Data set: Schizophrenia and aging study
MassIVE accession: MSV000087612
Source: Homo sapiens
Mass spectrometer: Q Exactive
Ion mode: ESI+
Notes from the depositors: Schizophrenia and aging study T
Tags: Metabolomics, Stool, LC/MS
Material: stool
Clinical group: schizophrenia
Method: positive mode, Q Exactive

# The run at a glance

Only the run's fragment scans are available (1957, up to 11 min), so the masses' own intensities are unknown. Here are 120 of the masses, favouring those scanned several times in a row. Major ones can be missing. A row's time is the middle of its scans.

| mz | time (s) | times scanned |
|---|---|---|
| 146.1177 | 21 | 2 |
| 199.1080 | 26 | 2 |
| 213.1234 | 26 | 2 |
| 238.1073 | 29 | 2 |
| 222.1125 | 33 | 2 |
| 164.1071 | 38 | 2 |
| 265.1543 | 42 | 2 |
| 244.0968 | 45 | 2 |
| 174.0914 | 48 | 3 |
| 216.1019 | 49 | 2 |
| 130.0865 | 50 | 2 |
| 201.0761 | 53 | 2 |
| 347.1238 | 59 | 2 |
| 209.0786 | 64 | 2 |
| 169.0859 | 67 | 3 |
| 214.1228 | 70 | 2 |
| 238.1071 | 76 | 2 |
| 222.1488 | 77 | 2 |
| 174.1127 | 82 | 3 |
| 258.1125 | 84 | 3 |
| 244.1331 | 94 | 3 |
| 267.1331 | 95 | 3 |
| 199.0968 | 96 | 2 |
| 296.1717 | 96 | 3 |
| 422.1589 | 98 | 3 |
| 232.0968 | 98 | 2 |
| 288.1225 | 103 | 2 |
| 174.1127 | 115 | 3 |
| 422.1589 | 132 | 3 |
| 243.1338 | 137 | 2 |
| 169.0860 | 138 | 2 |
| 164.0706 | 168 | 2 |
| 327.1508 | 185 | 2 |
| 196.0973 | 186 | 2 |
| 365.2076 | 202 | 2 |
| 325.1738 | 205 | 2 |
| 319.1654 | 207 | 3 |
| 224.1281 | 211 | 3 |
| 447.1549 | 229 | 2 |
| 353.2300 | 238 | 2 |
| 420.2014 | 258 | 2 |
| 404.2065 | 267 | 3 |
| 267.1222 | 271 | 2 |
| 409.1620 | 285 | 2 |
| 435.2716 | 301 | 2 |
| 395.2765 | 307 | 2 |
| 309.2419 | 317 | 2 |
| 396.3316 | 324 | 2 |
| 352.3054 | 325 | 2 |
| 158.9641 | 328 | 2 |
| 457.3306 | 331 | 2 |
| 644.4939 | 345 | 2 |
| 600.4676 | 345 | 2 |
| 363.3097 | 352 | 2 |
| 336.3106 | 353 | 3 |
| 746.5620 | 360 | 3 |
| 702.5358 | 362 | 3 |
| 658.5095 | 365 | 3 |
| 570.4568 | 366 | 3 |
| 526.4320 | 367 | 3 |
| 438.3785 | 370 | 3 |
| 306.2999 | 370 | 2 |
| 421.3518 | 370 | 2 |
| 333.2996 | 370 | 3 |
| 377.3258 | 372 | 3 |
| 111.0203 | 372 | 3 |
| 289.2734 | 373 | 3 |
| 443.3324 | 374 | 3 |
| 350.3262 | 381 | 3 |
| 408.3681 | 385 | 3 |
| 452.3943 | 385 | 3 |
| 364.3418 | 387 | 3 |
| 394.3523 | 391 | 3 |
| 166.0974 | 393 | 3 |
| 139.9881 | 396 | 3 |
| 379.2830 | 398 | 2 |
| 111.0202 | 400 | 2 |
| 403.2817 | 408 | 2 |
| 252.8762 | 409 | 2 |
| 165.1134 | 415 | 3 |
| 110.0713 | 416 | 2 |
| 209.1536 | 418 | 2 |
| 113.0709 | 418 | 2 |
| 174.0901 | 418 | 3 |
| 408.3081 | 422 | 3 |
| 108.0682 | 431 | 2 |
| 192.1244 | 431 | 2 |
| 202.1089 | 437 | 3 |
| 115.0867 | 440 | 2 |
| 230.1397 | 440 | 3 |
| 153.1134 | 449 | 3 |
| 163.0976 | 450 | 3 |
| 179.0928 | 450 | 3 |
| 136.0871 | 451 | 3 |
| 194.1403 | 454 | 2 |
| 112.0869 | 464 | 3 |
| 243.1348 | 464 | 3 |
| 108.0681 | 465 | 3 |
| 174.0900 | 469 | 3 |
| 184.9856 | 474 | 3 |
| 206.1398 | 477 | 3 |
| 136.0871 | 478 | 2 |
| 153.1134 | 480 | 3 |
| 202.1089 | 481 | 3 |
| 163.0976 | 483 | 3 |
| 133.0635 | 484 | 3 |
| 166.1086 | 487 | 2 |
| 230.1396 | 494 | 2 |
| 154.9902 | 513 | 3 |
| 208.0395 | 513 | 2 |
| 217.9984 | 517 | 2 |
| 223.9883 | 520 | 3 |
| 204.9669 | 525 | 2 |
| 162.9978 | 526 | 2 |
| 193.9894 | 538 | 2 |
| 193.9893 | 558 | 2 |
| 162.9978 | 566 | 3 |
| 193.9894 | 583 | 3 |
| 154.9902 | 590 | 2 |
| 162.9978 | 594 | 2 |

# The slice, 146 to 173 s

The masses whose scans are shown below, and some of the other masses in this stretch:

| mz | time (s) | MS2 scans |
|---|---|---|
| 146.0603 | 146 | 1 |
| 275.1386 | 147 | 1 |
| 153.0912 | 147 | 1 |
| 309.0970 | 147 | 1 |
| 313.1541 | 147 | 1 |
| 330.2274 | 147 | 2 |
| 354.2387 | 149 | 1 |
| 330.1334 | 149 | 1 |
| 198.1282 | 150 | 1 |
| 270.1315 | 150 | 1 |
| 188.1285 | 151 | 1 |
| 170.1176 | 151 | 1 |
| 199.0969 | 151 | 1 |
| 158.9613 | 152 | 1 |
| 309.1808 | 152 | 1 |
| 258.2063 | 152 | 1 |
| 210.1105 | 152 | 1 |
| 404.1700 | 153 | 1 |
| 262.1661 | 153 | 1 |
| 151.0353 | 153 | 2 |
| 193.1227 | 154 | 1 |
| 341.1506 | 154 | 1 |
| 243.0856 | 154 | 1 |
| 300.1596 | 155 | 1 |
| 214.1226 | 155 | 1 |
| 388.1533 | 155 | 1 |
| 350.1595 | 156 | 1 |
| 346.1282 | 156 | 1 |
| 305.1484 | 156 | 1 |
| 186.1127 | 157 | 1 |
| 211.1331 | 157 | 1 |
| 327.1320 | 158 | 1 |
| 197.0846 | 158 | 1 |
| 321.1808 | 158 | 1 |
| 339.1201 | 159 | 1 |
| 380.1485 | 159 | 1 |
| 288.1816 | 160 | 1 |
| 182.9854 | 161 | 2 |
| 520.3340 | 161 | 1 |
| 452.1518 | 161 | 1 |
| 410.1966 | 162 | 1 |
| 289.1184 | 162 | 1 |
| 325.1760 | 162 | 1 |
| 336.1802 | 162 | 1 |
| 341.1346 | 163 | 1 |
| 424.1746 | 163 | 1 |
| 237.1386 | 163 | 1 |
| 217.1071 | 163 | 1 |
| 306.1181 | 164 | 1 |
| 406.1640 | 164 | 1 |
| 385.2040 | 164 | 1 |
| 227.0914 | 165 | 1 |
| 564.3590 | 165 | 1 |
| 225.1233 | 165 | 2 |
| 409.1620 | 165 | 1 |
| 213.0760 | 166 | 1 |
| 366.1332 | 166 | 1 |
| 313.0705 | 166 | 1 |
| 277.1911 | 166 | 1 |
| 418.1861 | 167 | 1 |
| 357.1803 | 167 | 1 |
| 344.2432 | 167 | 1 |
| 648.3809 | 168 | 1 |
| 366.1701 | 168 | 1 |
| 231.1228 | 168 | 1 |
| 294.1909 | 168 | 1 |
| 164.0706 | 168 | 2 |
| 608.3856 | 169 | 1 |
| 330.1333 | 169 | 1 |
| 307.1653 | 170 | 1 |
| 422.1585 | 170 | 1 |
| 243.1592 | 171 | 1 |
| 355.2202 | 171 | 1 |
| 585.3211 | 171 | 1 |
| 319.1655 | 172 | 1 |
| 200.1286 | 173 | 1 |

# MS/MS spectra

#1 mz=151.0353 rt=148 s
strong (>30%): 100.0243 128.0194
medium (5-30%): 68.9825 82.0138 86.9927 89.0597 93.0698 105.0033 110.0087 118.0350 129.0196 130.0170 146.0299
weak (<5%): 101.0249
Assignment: Likely magnesium adduct ion: MgC5H7N2O2+.

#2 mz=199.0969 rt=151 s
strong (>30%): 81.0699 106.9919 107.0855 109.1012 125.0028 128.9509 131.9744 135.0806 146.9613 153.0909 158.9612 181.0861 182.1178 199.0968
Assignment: C10H15O4+; most likely C10H14O4 as [M+H]+. No structure assigned.

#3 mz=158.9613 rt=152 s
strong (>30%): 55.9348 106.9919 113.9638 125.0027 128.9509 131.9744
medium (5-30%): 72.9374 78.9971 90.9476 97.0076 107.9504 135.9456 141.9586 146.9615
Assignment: Likely salt cluster ion.

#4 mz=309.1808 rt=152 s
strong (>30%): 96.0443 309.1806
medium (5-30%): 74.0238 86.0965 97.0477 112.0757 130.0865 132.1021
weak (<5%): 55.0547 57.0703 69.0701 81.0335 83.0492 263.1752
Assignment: Tentative composition C16H25N2O4+.
Assigned peaks: 57.0703 C4H9+; 74.0238 C2H4NO2+; 83.0492 C5H7O+; 86.0965 C5H12N+; 96.0443 C5H6NO+; 112.0757 C6H10NO+ (loss of C10H15NO3); 130.0865 C6H12NO2+ (loss of C10H13NO2); 132.1021 C6H14NO2+ (loss of C10H11NO2); 309.1806 precursor

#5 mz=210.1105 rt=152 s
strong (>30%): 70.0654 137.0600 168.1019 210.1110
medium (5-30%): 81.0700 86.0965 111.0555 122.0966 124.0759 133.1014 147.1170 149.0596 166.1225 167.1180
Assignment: Tentative composition C9H17NNaO3+. This ion alone may not settle the call.
Assigned peaks: 70.0654 C4H8N+ (loss of C5H9NaO3); 81.0700 C6H9+ (loss of C3H8NNaO3); 86.0965 C5H12N+ (loss of C4H5NaO3); 122.0966 C8H12N+; 124.0759 C7H10NO+; 137.0600 C8H9O2+; 168.1019 C9H14NO2+; 210.1110 precursor

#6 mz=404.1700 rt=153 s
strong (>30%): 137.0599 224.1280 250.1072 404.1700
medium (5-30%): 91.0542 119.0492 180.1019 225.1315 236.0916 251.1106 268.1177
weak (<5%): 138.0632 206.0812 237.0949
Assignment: Tentative composition C21H26NO7+.
Assigned peaks: 91.0542 C7H7+; 119.0492 C8H7O+; 137.0599 C8H9O2+; 180.1019 C10H14NO2+; 206.0812 C11H12NO3+ (loss of C10H14O4); 224.1280 C12H18NO3+ (loss of C9H8O4); 236.0916 C12H14NO4+ (loss of C9H12O3); 250.1072 C13H16NO4+ (loss of C8H10O3); 268.1177 C13H18NO5+ (loss of C8H8O2); 404.1700 precursor

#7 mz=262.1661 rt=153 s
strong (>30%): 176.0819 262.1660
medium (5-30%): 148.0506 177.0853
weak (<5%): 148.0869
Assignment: C13H20N5O+; most likely C13H19N5O as [M+H]+. No structure assigned.
Assigned peaks: 148.0506 C7H6N3O+ (loss of C6H14N2); 176.0819 C9H10N3O+ (loss of C4H10N2); 262.1660 precursor
Ranked candidates for C13H19N5O [M+H]+: O=c1n(CCCN2CCNCC2)nc2ccccn12 (in silico) (15%); none of these (85%)

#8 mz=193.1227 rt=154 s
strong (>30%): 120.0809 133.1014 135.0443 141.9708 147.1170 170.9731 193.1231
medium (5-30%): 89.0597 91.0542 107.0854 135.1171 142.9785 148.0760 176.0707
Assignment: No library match. No formula scored well. Precursor loses CH2O2 to 147.1170, C2H4O2 to 133.1014. Low-mass fragments fit 147.1170 C11H15+, 135.1171 C10H15+, 133.1014 C10H13+, 120.0809 C8H10N+, 107.0854 C8H11+, 91.0542 C7H7+, 89.0597 C4H9O2+. Commonly read as 120.0809 (phenylalanine immonium), 91.0542 (benzyl or tropylium), 89.0597 (polyethylene glycol unit), though other structures fit.

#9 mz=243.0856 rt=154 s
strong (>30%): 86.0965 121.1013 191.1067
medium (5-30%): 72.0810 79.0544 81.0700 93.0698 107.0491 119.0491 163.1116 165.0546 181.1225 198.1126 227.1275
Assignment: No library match. No formula scored well. Low-mass fragments fit 107.0491 C7H7O+, 93.0698 C7H9+, 81.0700 C6H9+, 79.0544 C6H7+, 72.0810 C4H10N+.

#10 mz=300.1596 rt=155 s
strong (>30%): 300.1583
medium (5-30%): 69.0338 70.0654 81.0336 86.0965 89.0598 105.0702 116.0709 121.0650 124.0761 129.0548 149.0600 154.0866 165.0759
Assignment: Tentative composition C18H22NO3+.
Assigned peaks: 69.0338 C4H5O+; 70.0654 C4H8N+; 81.0336 C5H5O+; 86.0965 C5H12N+; 105.0702 C8H9+ (loss of C10H13NO3); 116.0709 C5H10NO2+ (loss of C13H12O); 121.0650 C8H9O+ (loss of C10H13NO2); 124.0761 C7H10NO+ (loss of C11H12O2); 129.0548 C6H9O3+ (loss of C12H13N); 149.0600 C9H9O2+ (loss of C9H13NO); 154.0866 C8H12NO2+ (loss of C10H10O); 300.1583 precursor

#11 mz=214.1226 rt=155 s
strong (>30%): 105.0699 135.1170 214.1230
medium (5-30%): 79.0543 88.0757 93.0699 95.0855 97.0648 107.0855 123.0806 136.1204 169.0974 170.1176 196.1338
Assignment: C14H16NO+; most likely C14H15NO as [M+H]+. No structure assigned.
Assigned peaks: 79.0543 C6H7+ (loss of C8H9NO); 88.0757 C4H10NO+ (loss of C10H6); 93.0699 C7H9+ (loss of C7H7NO); 95.0855 C7H11+ (loss of C7H5NO); 97.0648 C6H9O+ (loss of C8H7N); 105.0699 C8H9+ (loss of C6H7NO); 107.0855 C8H11+ (loss of C6H5NO); 123.0806 C8H11O+ (loss of C6H5N); 214.1230 precursor

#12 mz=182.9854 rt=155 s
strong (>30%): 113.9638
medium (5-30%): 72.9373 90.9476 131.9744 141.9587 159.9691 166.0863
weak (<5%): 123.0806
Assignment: Likely inorganic or metal-containing ion.

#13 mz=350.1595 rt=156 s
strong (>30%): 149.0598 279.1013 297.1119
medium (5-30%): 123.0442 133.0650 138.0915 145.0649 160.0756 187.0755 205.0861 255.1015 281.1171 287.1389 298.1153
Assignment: The ion is C18H24NO6+.
Assigned peaks: 123.0442 C7H7O2+; 133.0650 C9H9O+; 145.0649 C10H9O+; 149.0598 C9H9O2+; 160.0756 C10H10NO+ (loss of C8H14O5); 187.0755 C12H11O2+ (loss of C6H13NO4); 205.0861 C12H13O3+ (loss of C6H11NO3); 255.1015 C16H15O3+; 279.1013 C18H15O3+; 297.1119 C18H17O4+ (loss of 2 H2O + NH3)

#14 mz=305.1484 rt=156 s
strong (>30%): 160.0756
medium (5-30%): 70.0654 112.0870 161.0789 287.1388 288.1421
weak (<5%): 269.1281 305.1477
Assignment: C16H21N2O4+; most likely C16H20N2O4 as [M+H]+. No structure assigned.
Assigned peaks: 70.0654 C4H8N+; 160.0756 C10H10NO+ (loss of C6H11NO3); 287.1388 C16H19N2O3+ (loss of H2O); 305.1477 precursor
Ranked candidates for C16H20N2O4 [M+H]+: O=C(O)CCCCC(=O)NCCc1c[nH]c2ccc(O)cc12 (in silico) (20%); none of these (80%)

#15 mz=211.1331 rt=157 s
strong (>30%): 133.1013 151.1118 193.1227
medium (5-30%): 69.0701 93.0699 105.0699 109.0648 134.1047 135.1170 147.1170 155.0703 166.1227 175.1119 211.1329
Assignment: Formula C12H18O3, ion [M+H]+. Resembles Jasmonic acid (CCC=CCC1C(=O)CCC1CC(=O)O) but not peak for peak; possibly an isomer.
Assigned peaks: 69.0701 C5H9+ (loss of C7H10O3); 93.0699 C7H9+ (loss of C5H10O3); 105.0699 C8H9+ (loss of C4H10O3); 109.0648 C7H9O+ (loss of C5H10O2); 133.1013 C10H13+ (loss of C2H6O3); 147.1170 C11H15+ (loss of CH2O2 + H2O); 151.1118 C10H15O+ (loss of C2H4O2); 155.0703 C8H11O3+ (loss of C4H8); 175.1119 C12H15O+ (loss of 2 H2O); 193.1227 C12H17O2+ (loss of H2O); 211.1329 precursor

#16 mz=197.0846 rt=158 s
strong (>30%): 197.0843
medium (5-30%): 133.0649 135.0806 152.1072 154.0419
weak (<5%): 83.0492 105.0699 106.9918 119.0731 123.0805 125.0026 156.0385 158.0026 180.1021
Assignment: Tentative composition C10H14ClN2+. This scan alone may not settle the call.

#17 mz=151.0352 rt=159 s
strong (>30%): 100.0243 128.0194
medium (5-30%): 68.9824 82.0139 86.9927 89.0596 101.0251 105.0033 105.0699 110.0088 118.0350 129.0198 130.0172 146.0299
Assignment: Likely magnesium adduct ion: MgC5H7N2O2+.

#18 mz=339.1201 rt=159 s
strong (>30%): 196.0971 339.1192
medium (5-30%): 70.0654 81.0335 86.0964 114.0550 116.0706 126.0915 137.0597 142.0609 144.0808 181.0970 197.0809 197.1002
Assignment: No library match. No formula scored well. Low-mass fragments fit 144.0808 C10H10N+, 142.0609 C5H8N3O2+, 126.0915 C7H12NO+, 116.0706 C5H10NO2+, 114.0550 C5H8NO2+, 86.0964 C5H12N+, 81.0335 C5H5O+, 70.0654 C4H8N+. Commonly read as 86.0964 (leucine or isoleucine immonium), 70.0654 (proline immonium), though other structures fit.

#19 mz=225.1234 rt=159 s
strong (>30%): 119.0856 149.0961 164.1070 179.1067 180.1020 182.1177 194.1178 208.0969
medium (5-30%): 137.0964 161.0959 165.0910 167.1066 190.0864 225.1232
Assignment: C11H17N2O3+; most likely C11H16N2O3 as [M+H]+. No structure assigned.
Assigned peaks: 119.0856 C9H11+ (loss of C2H6N2O3); 137.0964 C9H13O+ (loss of C2H4N2O2); 149.0961 C10H13O+ (loss of CH4N2O2); 164.1070 C10H14NO+ (loss of CH3NO2); 165.0910 C10H13O2+ (loss of CH4N2O); 167.1066 C10H15O2+ (loss of CH2N2O); 180.1020 C10H14NO2+ (loss of CH3NO); 182.1177 C10H16NO2+ (loss of HNCO); 190.0864 C11H12NO2+ (loss of H2O + NH3); 208.0969 C11H14NO3+ (loss of NH3); 225.1232 precursor

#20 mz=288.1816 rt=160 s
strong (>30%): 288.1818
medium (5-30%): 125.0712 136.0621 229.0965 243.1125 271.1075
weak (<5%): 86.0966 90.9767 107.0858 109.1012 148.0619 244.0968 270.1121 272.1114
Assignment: Tentative composition C14H26NO5+. This scan alone may not settle the call.

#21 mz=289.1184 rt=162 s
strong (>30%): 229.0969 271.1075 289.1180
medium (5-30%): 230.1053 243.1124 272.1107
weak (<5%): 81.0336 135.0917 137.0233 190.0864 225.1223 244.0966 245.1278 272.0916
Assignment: C15H17N2O4+; most likely C15H16N2O4 as [M+H]+. No structure assigned.
Assigned peaks: 81.0336 C5H5O+; 137.0233 C7H5O3+ (loss of C8H12N2O); 190.0864 C11H12NO2+ (loss of C4H5NO2); 229.0969 C13H13N2O2+ (loss of C2H4O2); 230.1053 C13H14N2O2+•; 243.1124 C14H15N2O2+ (loss of CH2O2); 244.0966 C14H14NO3+ (loss of CH3NO); 245.1278 C14H17N2O2+ (loss of CO2); 271.1075 C15H15N2O3+ (loss of H2O); 272.0916 C15H14NO4+ (loss of NH3); 289.1180 precursor

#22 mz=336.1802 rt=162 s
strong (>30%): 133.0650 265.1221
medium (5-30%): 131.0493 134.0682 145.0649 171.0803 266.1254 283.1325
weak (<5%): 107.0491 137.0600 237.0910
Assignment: C18H26NO5+; most likely C18H22O5 as [M+NH4]+. No structure assigned.
Assigned peaks: 131.0493 C9H7O+; 133.0650 C9H9O+; 145.0649 C10H9O+ (loss of C8H17NO4); 171.0803 C12H11O+ (loss of C6H15NO4); 265.1221 C18H17O2+; 283.1325 C18H19O3+ (loss of 2 H2O + NH3)

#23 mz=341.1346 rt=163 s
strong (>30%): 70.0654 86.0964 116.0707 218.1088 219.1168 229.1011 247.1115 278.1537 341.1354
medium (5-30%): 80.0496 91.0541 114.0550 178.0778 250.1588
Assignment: Appears at about the same time as scan 22, and together they fit one molecule, C18H22O5, as [M+NH4]+ there and [M+Na]+ here. From this scan alone: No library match. No formula scored well. Low-mass fragments fit 116.0707 C5H10NO2+, 114.0550 C5H8NO2+, 91.0541 C7H7+, 86.0964 C5H12N+, 80.0496 C5H6N+, 70.0654 C4H8N+. Commonly read as 91.0541 (benzyl or tropylium), 86.0964 (leucine or isoleucine immonium), 70.0654 (proline immonium), though other structures fit.

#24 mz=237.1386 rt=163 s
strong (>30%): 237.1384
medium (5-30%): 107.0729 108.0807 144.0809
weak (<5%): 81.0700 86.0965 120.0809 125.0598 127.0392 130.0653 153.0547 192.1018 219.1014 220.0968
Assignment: The ion is C16H17N2+.
Assigned peaks: 81.0700 C6H9+ (loss of C10H8N2); 107.0729 C7H9N+•; 108.0807 C7H10N+ (loss of C9H7N); 120.0809 C8H10N+ (loss of C8H7N); 130.0653 C9H8N+ (loss of C7H9N); 144.0809 C10H10N+ (loss of C6H7N); 237.1384 precursor

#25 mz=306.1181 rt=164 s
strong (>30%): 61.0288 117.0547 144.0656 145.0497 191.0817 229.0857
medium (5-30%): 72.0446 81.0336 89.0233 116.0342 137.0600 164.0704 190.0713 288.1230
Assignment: Tentative composition C12H20NO8+.
Assigned peaks: 61.0288 C2H5O2+; 72.0446 C3H6NO+; 81.0336 C5H5O+; 89.0233 C3H5O3+; 116.0342 C4H6NO3+ (loss of C8H14O5); 117.0547 C5H9O3+ (loss of C7H11NO5); 137.0600 C8H9O2+ (loss of C4H11NO6); 144.0656 C6H10NO3+ (loss of C6H10O5); 145.0497 C6H9O4+ (loss of C6H11NO4); 164.0704 C9H10NO2+; 190.0713 C7H12NO5+ (loss of C5H8O3)

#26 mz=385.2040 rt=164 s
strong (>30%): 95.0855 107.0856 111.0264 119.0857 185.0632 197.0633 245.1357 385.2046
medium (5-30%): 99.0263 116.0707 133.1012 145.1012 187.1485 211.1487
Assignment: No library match. No formula scored well. Low-mass fragments fit 145.1012 C11H13+, 133.1012 C10H13+, 119.0857 C9H11+, 116.0707 C5H10NO2+, 107.0856 C8H11+, 95.0855 C7H11+.

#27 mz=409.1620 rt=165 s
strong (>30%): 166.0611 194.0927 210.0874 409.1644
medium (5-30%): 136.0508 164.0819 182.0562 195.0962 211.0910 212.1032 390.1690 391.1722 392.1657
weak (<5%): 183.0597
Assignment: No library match. No formula scored well.

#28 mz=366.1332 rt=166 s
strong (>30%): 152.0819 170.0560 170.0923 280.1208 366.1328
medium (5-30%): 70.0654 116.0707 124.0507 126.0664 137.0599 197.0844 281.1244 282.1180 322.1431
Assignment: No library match. Ranked ion formulas (unconfirmed): C13H24N3O7S+, score 0.19. Precursor loses CO2 to 322.1431. Low-mass fragments fit 170.0923 C7H12N3O2+, 170.0560 C6H8N3O3+, 152.0819 C7H10N3O+, 137.0599 C8H9O2+, 126.0664 C5H8N3O+, 124.0507 C5H6N3O+, 116.0707 C5H10NO2+, 70.0654 C4H8N+.

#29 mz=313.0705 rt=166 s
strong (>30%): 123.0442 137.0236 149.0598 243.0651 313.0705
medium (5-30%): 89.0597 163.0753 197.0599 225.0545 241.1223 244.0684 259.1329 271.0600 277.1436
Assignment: C17H13O6+; most likely C17H12O6 as [M+H]+. No structure assigned.
Assigned peaks: 123.0442 C7H7O2+ (loss of C10H6O4); 137.0236 C7H5O3+ (loss of C10H8O3); 149.0598 C9H9O2+ (loss of C8H4O4); 197.0599 C13H9O2+ (loss of C4H4O4); 225.0545 C14H9O3+ (loss of C3H4O3); 243.0651 C14H11O4+ (loss of C3H2O2); 271.0600 C15H11O5+ (loss of C2H2O); 313.0705 precursor

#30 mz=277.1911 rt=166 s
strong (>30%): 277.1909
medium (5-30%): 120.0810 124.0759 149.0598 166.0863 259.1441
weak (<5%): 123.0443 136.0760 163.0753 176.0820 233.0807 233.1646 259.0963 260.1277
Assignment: Tentative composition C16H25N2O2+. This scan alone may not settle the call.
Assigned peaks: 120.0810 C8H10N+ (loss of C8H15NO2); 123.0443 C7H7O2+ (loss of C9H18N2); 124.0759 C7H10NO+ (loss of C9H15NO); 136.0760 C8H10NO+ (loss of C8H15NO); 149.0598 C9H9O2+ (loss of C7H16N2); 163.0753 C10H11O2+ (loss of C6H14N2); 166.0863 C9H12NO2+ (loss of C7H13N); 233.1646 C14H21N2O+ (loss of C2H4O); 277.1909 precursor

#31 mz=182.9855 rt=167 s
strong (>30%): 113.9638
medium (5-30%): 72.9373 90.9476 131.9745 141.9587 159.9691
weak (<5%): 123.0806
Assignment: Likely inorganic or metal-containing ion.

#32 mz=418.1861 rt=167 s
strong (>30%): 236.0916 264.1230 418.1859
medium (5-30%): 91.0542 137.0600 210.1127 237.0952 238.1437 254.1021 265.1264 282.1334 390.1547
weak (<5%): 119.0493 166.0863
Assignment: Tentative composition C22H28NO7+.
Assigned peaks: 91.0542 C7H7+; 119.0493 C8H7O+; 137.0600 C8H9O2+; 166.0863 C9H12NO2+; 210.1127 C11H16NO3+; 236.0916 C12H14NO4+ (loss of C10H14O3); 238.1437 C13H20NO3+ (loss of C9H8O4); 254.1021 C12H16NO5+ (loss of C10H12O2); 264.1230 C14H18NO4+ (loss of C8H10O3); 282.1334 C14H20NO5+ (loss of C8H8O2); 390.1547 C20H24NO7+ (loss of C2H4); 418.1859 precursor

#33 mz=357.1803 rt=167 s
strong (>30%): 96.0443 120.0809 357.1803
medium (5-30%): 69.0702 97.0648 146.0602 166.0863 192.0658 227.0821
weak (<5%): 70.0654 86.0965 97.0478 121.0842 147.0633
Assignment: C20H25N2O4+; most likely C20H24N2O4 as [M+H]+. No structure assigned. Class: Carboxylic acids and derivatives.
Assigned peaks: 69.0702 C5H9+; 70.0654 C4H8N+; 86.0965 C5H12N+; 96.0443 C5H6NO+; 97.0648 C6H9O+; 120.0809 C8H10N+; 146.0602 C9H8NO+; 166.0863 C9H12NO2+ (loss of C11H13NO2); 192.0658 C10H10NO3+ (loss of C10H15NO); 227.0821 C13H11N2O2+ (loss of C7H14O2); 357.1803 precursor

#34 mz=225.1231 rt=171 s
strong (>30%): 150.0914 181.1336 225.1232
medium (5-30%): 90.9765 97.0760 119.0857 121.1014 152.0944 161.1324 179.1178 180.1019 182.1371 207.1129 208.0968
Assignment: The ion is C11H17N2O3+.
Assigned peaks: 97.0760 C5H9N2+ (loss of C6H8O3); 119.0857 C9H11+ (loss of C2H6N2O3); 121.1014 C9H13+ (loss of C2H4N2O3); 150.0914 C9H12NO+ (loss of C2H5NO2); 152.0944 C8H12N2O+•; 179.1178 C10H15N2O+ (loss of CH2O2); 180.1019 C10H14NO2+ (loss of CH3NO); 181.1336 C10H17N2O+ (loss of CO2); 207.1129 C11H15N2O2+ (loss of H2O); 208.0968 C11H14NO3+ (loss of NH3); 225.1232 precursor

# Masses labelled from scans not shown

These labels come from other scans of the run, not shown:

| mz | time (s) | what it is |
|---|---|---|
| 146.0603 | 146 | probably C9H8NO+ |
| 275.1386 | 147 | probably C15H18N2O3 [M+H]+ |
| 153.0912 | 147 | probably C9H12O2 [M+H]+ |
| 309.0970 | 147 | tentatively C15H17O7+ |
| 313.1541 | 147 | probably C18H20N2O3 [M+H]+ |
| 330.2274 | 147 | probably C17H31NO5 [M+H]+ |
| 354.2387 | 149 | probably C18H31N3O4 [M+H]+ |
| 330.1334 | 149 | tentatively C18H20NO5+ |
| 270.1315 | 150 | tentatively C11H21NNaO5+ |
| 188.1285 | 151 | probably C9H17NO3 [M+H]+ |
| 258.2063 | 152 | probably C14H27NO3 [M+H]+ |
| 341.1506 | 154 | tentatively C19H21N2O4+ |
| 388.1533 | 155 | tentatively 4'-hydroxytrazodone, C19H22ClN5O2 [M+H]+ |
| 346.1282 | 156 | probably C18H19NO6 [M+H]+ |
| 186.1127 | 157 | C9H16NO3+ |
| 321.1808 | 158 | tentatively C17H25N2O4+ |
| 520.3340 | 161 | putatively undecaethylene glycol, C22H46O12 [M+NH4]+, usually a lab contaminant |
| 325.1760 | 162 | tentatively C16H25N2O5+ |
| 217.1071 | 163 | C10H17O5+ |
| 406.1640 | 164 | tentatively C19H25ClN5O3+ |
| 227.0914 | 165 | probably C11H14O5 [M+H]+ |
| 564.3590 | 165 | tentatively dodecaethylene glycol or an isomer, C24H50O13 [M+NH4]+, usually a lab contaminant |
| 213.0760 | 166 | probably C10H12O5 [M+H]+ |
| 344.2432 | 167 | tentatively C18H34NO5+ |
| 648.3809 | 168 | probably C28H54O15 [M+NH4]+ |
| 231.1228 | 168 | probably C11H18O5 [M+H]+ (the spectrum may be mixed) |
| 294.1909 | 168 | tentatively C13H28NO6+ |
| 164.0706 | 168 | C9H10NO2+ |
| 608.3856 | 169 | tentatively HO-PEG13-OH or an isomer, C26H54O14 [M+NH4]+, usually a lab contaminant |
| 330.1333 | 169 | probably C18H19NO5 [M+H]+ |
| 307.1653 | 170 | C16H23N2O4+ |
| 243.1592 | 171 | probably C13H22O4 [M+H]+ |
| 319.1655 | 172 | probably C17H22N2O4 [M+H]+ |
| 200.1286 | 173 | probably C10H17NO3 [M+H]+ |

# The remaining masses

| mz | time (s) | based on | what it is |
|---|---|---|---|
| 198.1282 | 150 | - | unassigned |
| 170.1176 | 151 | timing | probably [M+NH4]+ of the molecule that gives 153.0912 (C9H12O2) |
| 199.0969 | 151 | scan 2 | probably C10H14O4 [M+H]+ |
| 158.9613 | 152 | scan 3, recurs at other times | probably a salt cluster ion (perhaps background, or a peak's tail) |
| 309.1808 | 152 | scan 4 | tentatively C16H25N2O4+ |
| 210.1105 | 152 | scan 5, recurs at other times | tentatively C9H17NNaO3+ (perhaps background, or a peak's tail) |
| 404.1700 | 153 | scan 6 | tentatively C21H26NO7+ |
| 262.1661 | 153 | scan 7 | probably C13H19N5O [M+H]+ |
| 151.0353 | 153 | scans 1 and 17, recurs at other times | probably a magnesium adduct ion (perhaps background, or a peak's tail) |
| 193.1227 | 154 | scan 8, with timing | probably [M+H-H2O]+ of the molecule that gives 211.1331 (tentatively Jasmonic acid or an isomer) |
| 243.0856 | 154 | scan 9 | unassigned |
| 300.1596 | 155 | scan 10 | tentatively C18H22NO3+ |
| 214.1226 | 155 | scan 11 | probably C14H15NO [M+H]+ |
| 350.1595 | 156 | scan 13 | C18H24NO6+ |
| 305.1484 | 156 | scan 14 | probably C16H20N2O4 [M+H]+ |
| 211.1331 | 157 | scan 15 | tentatively Jasmonic acid or an isomer, C12H18O3 [M+H]+ |
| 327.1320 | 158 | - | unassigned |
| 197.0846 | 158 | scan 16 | tentatively C10H14ClN2+ |
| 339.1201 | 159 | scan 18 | unassigned |
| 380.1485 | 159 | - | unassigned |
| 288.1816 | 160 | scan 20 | tentatively C14H26NO5+ |
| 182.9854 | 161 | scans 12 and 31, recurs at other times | probably an inorganic or metal-containing ion (perhaps background, or a peak's tail) |
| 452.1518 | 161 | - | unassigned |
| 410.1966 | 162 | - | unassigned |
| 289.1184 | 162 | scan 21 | probably C15H16N2O4 [M+H]+ |
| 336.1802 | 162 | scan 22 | probably C18H22O5 [M+NH4]+ |
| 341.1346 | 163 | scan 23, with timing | probably [M+Na]+ of the molecule that gives 336.1802 (C18H22O5) |
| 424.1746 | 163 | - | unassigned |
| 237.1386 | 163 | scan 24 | C16H17N2+ |
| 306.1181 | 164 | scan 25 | tentatively C12H20NO8+ |
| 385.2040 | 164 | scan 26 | unassigned |
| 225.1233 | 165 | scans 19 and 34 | probably C11H16N2O3 [M+H]+ |
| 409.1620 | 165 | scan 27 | unassigned |
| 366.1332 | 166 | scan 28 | unassigned |
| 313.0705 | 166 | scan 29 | probably C17H12O6 [M+H]+ |
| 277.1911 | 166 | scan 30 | tentatively C16H25N2O2+ |
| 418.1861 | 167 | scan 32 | tentatively C22H28NO7+ |
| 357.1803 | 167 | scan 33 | probably C20H24N2O4 [M+H]+ |
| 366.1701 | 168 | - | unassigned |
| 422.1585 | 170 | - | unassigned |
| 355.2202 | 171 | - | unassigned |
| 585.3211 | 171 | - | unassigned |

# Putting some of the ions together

- At 147 s, 2 masses probably come from one molecule, C9H12O2: 153.0912 [M+H]+ and 170.1176 [M+NH4]+.
- At 157 s, 2 masses probably come from one molecule, tentatively Jasmonic acid or an isomer (C12H18O3): 211.1331 [M+H]+ and 193.1227 [M+H-H2O]+.
- At 162 s, 2 masses probably come from one molecule, C18H22O5: 336.1802 [M+NH4]+ and 341.1346 [M+Na]+.